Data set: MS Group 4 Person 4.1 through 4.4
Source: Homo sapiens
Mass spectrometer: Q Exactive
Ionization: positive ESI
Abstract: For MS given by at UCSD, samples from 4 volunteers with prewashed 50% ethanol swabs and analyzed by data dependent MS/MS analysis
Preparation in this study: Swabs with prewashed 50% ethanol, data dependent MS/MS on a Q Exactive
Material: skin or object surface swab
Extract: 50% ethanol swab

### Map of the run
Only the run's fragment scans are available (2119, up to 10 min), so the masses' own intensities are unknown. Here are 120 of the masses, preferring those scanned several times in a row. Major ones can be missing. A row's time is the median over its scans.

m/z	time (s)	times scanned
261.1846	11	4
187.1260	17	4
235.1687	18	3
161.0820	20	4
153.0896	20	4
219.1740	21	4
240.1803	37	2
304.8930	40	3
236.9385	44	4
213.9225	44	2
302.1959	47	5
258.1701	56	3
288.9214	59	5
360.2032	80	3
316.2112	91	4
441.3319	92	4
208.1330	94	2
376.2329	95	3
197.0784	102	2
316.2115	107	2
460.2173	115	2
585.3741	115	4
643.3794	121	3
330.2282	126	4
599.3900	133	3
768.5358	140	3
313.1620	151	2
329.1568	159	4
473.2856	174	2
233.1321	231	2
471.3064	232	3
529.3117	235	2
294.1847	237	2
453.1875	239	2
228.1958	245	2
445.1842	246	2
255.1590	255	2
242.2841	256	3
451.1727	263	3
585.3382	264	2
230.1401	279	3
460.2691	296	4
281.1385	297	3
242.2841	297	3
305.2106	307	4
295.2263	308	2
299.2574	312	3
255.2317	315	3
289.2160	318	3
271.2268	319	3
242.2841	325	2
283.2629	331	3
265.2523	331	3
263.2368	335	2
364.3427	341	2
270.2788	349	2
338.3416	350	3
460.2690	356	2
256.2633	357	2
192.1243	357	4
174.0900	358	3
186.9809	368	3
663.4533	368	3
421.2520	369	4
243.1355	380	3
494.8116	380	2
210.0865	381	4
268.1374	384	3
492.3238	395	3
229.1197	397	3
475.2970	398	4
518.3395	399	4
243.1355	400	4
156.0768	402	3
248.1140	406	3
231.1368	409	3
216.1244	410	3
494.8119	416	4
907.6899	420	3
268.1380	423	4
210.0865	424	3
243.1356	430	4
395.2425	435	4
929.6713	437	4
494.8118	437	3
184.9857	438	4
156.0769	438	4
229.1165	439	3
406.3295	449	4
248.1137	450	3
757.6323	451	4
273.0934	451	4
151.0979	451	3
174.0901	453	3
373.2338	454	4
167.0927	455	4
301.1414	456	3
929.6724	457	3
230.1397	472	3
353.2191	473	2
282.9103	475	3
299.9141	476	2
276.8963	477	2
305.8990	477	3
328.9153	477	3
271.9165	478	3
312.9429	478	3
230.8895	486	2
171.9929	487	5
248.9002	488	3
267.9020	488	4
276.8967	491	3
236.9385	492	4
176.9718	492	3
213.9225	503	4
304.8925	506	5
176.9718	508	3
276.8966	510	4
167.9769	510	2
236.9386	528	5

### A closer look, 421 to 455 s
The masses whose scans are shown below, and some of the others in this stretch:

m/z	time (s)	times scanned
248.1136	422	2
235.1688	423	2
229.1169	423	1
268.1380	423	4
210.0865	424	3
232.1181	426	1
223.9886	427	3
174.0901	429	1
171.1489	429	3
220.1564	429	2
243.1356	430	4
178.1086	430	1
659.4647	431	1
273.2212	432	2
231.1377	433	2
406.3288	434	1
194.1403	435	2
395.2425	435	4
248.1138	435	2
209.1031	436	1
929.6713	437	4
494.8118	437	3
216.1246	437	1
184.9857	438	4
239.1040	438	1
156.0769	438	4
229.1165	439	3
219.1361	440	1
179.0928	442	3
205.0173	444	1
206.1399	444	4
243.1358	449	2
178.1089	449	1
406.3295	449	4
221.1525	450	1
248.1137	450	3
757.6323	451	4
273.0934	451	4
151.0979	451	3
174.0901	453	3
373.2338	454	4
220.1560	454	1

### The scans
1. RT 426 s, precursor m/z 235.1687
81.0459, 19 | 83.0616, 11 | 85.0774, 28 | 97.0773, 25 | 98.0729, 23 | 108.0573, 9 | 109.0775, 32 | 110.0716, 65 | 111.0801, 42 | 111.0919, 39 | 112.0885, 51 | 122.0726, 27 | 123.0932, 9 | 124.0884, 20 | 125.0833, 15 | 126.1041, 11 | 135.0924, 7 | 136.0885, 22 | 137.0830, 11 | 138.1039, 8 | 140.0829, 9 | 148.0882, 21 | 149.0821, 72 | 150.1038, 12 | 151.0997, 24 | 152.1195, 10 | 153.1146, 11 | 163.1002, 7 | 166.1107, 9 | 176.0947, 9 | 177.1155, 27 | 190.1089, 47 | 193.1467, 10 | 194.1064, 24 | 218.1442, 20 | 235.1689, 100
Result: Neutral losses: NH3 to 218.1442. Fragments with one fitting formula: 110.0716 C5H8N3+. No confident formula. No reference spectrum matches.

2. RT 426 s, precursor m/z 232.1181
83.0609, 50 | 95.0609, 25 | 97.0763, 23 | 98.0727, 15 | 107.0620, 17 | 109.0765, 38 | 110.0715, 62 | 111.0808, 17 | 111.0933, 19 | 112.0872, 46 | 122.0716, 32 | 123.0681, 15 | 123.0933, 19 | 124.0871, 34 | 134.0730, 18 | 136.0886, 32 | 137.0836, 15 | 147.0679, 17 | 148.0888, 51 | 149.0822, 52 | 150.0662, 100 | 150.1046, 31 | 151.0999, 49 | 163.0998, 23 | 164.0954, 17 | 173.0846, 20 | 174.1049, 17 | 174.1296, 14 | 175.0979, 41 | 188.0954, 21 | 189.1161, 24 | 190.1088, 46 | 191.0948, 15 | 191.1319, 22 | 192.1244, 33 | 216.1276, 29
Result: Neutral losses: C2H2O to 190.1088. Fragments with one fitting formula: 124.0871 C6H10N3+, 122.0716 C6H8N3+, 112.0872 C5H10N3+, 111.0808 C7H11O+, 110.0715 C5H8N3+, 109.0765 C6H9N2+, 97.0763 C5H9N2+, 95.0609 C5H7N2+, 83.0609 C4H7N2+. Tentative formulas, best first: C11H14N5O+, score 0.09. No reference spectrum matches.

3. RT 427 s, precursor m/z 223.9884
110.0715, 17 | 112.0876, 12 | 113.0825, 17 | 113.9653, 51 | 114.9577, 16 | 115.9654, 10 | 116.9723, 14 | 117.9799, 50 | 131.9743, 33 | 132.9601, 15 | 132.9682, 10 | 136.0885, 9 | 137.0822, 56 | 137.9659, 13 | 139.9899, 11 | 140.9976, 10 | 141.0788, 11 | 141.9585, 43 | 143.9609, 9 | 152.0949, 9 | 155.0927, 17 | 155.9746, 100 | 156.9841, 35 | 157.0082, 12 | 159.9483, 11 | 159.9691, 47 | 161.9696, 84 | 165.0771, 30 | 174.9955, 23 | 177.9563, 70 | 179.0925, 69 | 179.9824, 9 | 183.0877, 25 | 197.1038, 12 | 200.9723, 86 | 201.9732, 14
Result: Reads as inorganic or metal-containing ion. A better scan would help confirm this.

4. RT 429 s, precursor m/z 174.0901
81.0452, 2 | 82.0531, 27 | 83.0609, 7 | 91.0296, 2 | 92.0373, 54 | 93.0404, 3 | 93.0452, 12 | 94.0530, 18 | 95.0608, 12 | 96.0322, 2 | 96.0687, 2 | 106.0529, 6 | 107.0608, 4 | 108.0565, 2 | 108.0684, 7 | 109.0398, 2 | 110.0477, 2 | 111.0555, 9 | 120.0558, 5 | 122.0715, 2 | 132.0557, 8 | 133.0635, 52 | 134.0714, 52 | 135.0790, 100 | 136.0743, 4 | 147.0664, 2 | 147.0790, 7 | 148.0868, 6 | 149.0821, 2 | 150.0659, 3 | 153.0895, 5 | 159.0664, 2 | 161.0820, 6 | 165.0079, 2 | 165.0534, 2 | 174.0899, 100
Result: Fragments with one fitting formula: 134.0714 C7H8N3+, 132.0557 C7H6N3+. No confident formula. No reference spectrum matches.

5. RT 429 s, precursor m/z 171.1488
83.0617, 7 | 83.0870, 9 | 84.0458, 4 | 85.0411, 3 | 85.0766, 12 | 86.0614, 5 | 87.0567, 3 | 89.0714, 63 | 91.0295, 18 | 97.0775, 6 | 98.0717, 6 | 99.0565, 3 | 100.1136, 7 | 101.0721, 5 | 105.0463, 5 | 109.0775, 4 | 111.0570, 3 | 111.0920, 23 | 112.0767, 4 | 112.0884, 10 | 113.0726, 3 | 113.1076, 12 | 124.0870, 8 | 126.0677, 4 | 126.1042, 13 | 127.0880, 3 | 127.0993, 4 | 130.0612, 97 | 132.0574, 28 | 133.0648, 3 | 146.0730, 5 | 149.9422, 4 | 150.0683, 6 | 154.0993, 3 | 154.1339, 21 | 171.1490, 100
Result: Tentative composition C9H19N2O+. This spectrum alone may not be enough to confirm it.

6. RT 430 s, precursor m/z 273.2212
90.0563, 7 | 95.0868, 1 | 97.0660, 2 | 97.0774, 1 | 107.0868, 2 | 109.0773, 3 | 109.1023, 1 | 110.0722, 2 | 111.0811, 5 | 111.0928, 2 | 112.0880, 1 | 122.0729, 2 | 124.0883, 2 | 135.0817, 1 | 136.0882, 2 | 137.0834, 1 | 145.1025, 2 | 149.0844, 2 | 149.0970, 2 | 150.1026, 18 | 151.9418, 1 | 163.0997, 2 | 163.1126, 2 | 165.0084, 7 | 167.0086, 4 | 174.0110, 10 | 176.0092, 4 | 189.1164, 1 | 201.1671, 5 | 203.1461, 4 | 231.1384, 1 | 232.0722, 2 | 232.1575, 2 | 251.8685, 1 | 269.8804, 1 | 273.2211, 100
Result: Tentative composition C19H29O+. This spectrum alone may not be enough to confirm it.

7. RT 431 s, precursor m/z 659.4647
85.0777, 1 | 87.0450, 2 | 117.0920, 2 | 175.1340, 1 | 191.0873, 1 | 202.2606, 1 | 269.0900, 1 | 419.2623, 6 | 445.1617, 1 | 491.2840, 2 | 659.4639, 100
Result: Fragments with one fitting formula: 117.0920 C6H13O2+, 87.0450 C4H7O2+. No confident formula. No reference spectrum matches.

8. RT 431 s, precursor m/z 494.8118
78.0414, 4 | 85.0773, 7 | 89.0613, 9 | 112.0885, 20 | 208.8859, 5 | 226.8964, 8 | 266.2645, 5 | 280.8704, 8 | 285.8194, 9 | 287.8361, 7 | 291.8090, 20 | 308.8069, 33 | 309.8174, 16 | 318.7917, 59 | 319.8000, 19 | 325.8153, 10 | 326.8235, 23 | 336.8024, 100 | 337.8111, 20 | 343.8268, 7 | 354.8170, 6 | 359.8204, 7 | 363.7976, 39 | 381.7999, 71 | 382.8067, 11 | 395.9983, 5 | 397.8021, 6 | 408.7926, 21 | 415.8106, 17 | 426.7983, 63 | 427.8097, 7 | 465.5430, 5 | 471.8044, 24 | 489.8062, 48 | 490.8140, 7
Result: Reads as inorganic or metal-containing ion.

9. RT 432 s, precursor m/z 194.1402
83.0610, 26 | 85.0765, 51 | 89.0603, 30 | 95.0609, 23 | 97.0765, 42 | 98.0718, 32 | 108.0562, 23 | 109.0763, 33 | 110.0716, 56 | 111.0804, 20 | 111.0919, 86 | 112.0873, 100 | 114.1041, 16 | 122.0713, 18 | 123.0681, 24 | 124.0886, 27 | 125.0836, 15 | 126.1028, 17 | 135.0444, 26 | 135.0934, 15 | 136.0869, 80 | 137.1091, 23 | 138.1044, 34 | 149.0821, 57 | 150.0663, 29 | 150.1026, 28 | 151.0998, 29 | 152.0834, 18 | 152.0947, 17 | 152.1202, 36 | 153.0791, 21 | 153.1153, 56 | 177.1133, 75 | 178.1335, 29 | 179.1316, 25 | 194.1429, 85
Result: Neutral losses: NH3 to 177.1133, C3H6 to 152.0947, C2H7N to 149.0821. Tentative formulas, best first: C9H16N5+, score 0.83. If right, neutral C9H15N5, [M+H]+. If C9H16N5+: assigned product ions: 150.1026 C8H12N3+, 149.0821 C7H9N4+, 136.0869 C7H10N3+, 126.1028 C6H12N3+, 122.0713 C6H8N3+, 112.0873 C5H10N3+, 111.0919 C6H11N2+, 110.0716 C5H8N3+, 109.0763 C6H9N2+, 108.0562 C5H6N3+, 98.0718 C4H8N3+, 97.0765 C5H9N2+, 95.0609 C5H7N2+, 85.0765 C4H9N2+, 83.0610 C4H7N2+. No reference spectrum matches.

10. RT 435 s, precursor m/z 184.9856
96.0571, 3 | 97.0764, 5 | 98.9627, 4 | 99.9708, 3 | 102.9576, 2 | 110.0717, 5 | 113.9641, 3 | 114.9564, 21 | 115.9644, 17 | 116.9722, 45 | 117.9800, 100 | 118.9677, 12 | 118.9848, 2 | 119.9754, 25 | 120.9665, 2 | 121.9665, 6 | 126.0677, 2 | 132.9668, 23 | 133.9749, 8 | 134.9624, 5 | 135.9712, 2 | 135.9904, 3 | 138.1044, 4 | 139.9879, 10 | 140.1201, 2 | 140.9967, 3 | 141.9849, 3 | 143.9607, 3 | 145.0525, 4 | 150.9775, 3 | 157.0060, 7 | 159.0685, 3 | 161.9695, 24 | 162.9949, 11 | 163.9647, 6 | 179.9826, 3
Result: Reads as inorganic or metal-containing ion.

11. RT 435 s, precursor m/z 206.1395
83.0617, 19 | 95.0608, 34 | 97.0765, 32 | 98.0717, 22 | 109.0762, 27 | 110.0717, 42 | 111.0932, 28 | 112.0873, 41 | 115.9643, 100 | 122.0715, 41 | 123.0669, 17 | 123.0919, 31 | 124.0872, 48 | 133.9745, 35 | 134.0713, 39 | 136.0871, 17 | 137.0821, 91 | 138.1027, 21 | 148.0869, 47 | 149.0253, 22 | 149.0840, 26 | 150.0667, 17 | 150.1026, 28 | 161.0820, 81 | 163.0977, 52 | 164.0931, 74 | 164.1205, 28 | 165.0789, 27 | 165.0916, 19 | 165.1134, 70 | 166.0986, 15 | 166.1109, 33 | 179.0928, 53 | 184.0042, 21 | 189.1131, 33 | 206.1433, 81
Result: Neutral losses: NH3 to 189.1131, C3H6 to 164.0931, C2H7N to 161.0820. Fragments with one fitting formula: 150.1026 C8H12N3+, 148.0869 C8H10N3+, 138.1027 C7H12N3+, 136.0871 C7H10N3+, 134.0713 C7H8N3+, 124.0872 C6H10N3+, 123.0919 C7H11N2+, 123.0669 C5H7N4+, 122.0715 C6H8N3+, 112.0873 C5H10N3+, 110.0717 C5H8N3+, 109.0762 C6H9N2+, 98.0717 C4H8N3+, 97.0765 C5H9N2+, 95.0608 C5H7N2+. No confident formula. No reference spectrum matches.

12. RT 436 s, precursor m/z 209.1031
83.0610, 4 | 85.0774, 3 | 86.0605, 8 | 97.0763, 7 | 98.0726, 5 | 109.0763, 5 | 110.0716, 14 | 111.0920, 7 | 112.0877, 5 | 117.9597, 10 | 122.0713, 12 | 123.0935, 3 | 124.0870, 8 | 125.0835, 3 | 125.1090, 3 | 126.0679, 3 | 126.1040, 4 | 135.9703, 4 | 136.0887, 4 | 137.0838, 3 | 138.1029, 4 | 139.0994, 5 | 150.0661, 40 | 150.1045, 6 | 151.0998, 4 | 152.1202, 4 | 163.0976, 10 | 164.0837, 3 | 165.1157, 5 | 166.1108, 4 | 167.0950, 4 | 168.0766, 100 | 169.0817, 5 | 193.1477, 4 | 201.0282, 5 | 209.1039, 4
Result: Tentative composition C9H13N4O2+.
Fragment ions:
83.0610 C4H7N2+
86.0605 C4H8NO+
97.0763 C5H9N2+
109.0763 C6H9N2+
110.0716 C5H8N3+ (loss of C4H5NO2)
111.0920 C6H11N2+ (loss of C3H2N2O2)
112.0877 C5H10N3+ (loss of C4H3NO2)
122.0713 C6H8N3+ (loss of C3H5NO2)
124.0870 C6H10N3+ (loss of C3H3NO2)
138.1029 C7H12N3+ (loss of C2HNO2)
150.0661 C7H8N3O+ (loss of C2H5NO)
163.0976 C8H11N4+ (loss of CH2O2)
168.0766 C7H10N3O2+ (loss of C2H3N)
209.1039 C9H13N4O2+ (precursor)

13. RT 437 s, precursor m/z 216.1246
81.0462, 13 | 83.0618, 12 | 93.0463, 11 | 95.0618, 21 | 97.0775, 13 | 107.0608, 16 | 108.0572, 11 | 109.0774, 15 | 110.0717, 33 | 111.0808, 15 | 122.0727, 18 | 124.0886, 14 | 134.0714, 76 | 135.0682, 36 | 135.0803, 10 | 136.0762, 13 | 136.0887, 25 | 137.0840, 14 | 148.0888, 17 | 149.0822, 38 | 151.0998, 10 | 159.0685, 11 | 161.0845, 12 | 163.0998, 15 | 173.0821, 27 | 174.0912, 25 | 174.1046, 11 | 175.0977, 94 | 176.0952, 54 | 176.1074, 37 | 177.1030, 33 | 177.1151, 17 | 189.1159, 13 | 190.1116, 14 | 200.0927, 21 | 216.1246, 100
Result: Tentative composition C11H14N5+. This spectrum alone may not be enough to confirm it.

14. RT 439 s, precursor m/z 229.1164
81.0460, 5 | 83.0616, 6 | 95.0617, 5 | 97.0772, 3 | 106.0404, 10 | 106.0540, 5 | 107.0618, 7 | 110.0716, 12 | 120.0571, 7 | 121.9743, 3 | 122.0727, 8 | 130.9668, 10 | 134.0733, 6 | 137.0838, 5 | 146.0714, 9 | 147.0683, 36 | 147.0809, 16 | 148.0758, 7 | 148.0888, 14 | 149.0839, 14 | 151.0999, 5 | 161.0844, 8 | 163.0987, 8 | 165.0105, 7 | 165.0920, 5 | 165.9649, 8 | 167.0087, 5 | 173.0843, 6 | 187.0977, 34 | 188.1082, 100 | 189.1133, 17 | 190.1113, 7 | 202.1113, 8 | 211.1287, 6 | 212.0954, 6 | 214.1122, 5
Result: Fragments with one fitting formula: 146.0714 C8H8N3+, 110.0716 C5H8N3+, 106.0404 C5H4N3+. No confident formula. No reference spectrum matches.

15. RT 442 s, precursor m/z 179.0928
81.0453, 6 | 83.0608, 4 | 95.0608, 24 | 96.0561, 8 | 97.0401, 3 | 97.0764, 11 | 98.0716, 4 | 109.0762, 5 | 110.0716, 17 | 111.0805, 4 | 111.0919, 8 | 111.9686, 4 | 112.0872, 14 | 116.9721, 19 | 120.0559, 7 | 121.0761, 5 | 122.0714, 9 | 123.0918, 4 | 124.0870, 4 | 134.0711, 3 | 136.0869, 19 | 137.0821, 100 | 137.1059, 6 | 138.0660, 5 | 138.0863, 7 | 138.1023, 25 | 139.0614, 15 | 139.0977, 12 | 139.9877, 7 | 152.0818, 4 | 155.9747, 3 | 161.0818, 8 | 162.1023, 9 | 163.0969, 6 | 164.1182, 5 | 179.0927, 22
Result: C8H11N4O+; most likely C8H10N4O as [M+H]+. No structure assigned.
Fragment ions:
81.0453 C4H5N2+ (loss of C4H6N2O)
83.0608 C4H7N2+ (loss of C4H4N2O)
95.0608 C5H7N2+ (loss of C3H4N2O)
96.0561 C4H6N3+ (loss of C4H5NO)
97.0764 C5H9N2+ (loss of C3H2N2O)
109.0762 C6H9N2+ (loss of C2H2N2O)
110.0716 C5H8N3+ (loss of C3H3NO)
111.0919 C6H11N2+ (loss of C2N2O)
112.0872 C5H10N3+ (loss of C3HNO)
120.0559 C6H6N3+ (loss of C2H5NO)
121.0761 C7H9N2+ (loss of CH2N2O)
122.0714 C6H8N3+ (loss of C2H3NO)
123.0918 C7H11N2+ (loss of CN2O)
136.0869 C7H10N3+ (loss of HNCO)
137.0821 C6H9N4+ (loss of C2H2O)
138.0660 C6H8N3O+ (loss of C2H3N)
139.0614 C5H7N4O+ (loss of C3H4)
161.0818 C8H9N4+ (loss of H2O)
179.0927 C8H11N4O+ (precursor)

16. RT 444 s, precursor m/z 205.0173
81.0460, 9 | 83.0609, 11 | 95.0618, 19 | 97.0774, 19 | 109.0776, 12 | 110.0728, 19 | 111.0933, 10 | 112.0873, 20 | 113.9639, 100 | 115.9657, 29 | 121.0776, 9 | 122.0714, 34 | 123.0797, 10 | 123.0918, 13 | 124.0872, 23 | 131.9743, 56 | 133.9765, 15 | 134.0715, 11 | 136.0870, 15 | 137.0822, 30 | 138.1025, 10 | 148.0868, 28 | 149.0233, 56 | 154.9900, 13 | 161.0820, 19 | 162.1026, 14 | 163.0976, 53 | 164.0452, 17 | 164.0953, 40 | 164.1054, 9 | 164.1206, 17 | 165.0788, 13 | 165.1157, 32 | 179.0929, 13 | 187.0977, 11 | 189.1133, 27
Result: Reads as iron adduct ion (FeC7H9N4+). A better scan would help confirm this.

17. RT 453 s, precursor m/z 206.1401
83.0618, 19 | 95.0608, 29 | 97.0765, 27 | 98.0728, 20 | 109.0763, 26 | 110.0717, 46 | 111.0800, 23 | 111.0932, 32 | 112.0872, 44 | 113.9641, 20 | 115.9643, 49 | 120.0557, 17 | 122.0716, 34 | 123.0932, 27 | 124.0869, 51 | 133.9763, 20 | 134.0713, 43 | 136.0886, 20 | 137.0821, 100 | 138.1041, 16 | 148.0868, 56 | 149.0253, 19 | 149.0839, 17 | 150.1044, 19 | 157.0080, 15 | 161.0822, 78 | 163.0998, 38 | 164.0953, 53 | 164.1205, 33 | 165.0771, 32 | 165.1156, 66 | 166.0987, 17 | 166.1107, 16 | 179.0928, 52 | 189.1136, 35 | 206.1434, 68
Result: Neutral losses: NH3 to 189.1136, C2H7N to 161.0822. Fragments with one fitting formula: 148.0868 C8H10N3+, 134.0713 C7H8N3+, 124.0869 C6H10N3+, 122.0716 C6H8N3+, 120.0557 C6H6N3+, 112.0872 C5H10N3+, 110.0717 C5H8N3+, 109.0763 C6H9N2+, 97.0765 C5H9N2+, 95.0608 C5H7N2+. No confident formula. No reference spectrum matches.

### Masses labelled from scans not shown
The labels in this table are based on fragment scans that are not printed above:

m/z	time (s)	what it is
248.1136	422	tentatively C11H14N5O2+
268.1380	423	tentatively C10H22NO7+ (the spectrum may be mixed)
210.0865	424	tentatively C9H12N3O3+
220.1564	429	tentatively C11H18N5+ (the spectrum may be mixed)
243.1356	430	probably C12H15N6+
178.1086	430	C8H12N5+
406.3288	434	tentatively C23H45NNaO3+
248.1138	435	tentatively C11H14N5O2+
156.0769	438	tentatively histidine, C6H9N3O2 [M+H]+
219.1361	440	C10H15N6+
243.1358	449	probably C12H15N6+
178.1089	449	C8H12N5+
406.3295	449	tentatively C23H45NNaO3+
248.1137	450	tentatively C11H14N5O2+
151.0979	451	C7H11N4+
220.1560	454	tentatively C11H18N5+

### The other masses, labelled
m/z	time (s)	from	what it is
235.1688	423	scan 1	unassigned
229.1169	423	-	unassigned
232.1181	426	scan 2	unassigned
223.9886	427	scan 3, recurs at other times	probably an inorganic or metal-containing ion (perhaps background, or a peak's tail)
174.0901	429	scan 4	unassigned
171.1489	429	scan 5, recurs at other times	tentatively C9H19N2O+ (perhaps background, or a peak's tail)
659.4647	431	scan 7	unassigned
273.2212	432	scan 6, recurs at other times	tentatively C19H29O+ (perhaps background, or a peak's tail)
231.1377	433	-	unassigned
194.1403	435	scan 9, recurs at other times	unassigned (perhaps background, or a peak's tail)
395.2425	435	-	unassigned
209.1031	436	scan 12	tentatively C9H13N4O2+
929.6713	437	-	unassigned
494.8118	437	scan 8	probably an inorganic or metal-containing ion
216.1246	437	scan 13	tentatively C11H14N5+
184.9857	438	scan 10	probably an inorganic or metal-containing ion
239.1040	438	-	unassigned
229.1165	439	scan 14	unassigned
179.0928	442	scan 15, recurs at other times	probably C8H10N4O [M+H]+ (perhaps background, or a peak's tail)
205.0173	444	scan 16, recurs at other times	probably an iron adduct ion (perhaps background, or a peak's tail)
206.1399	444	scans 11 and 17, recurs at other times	unassigned (perhaps background, or a peak's tail)
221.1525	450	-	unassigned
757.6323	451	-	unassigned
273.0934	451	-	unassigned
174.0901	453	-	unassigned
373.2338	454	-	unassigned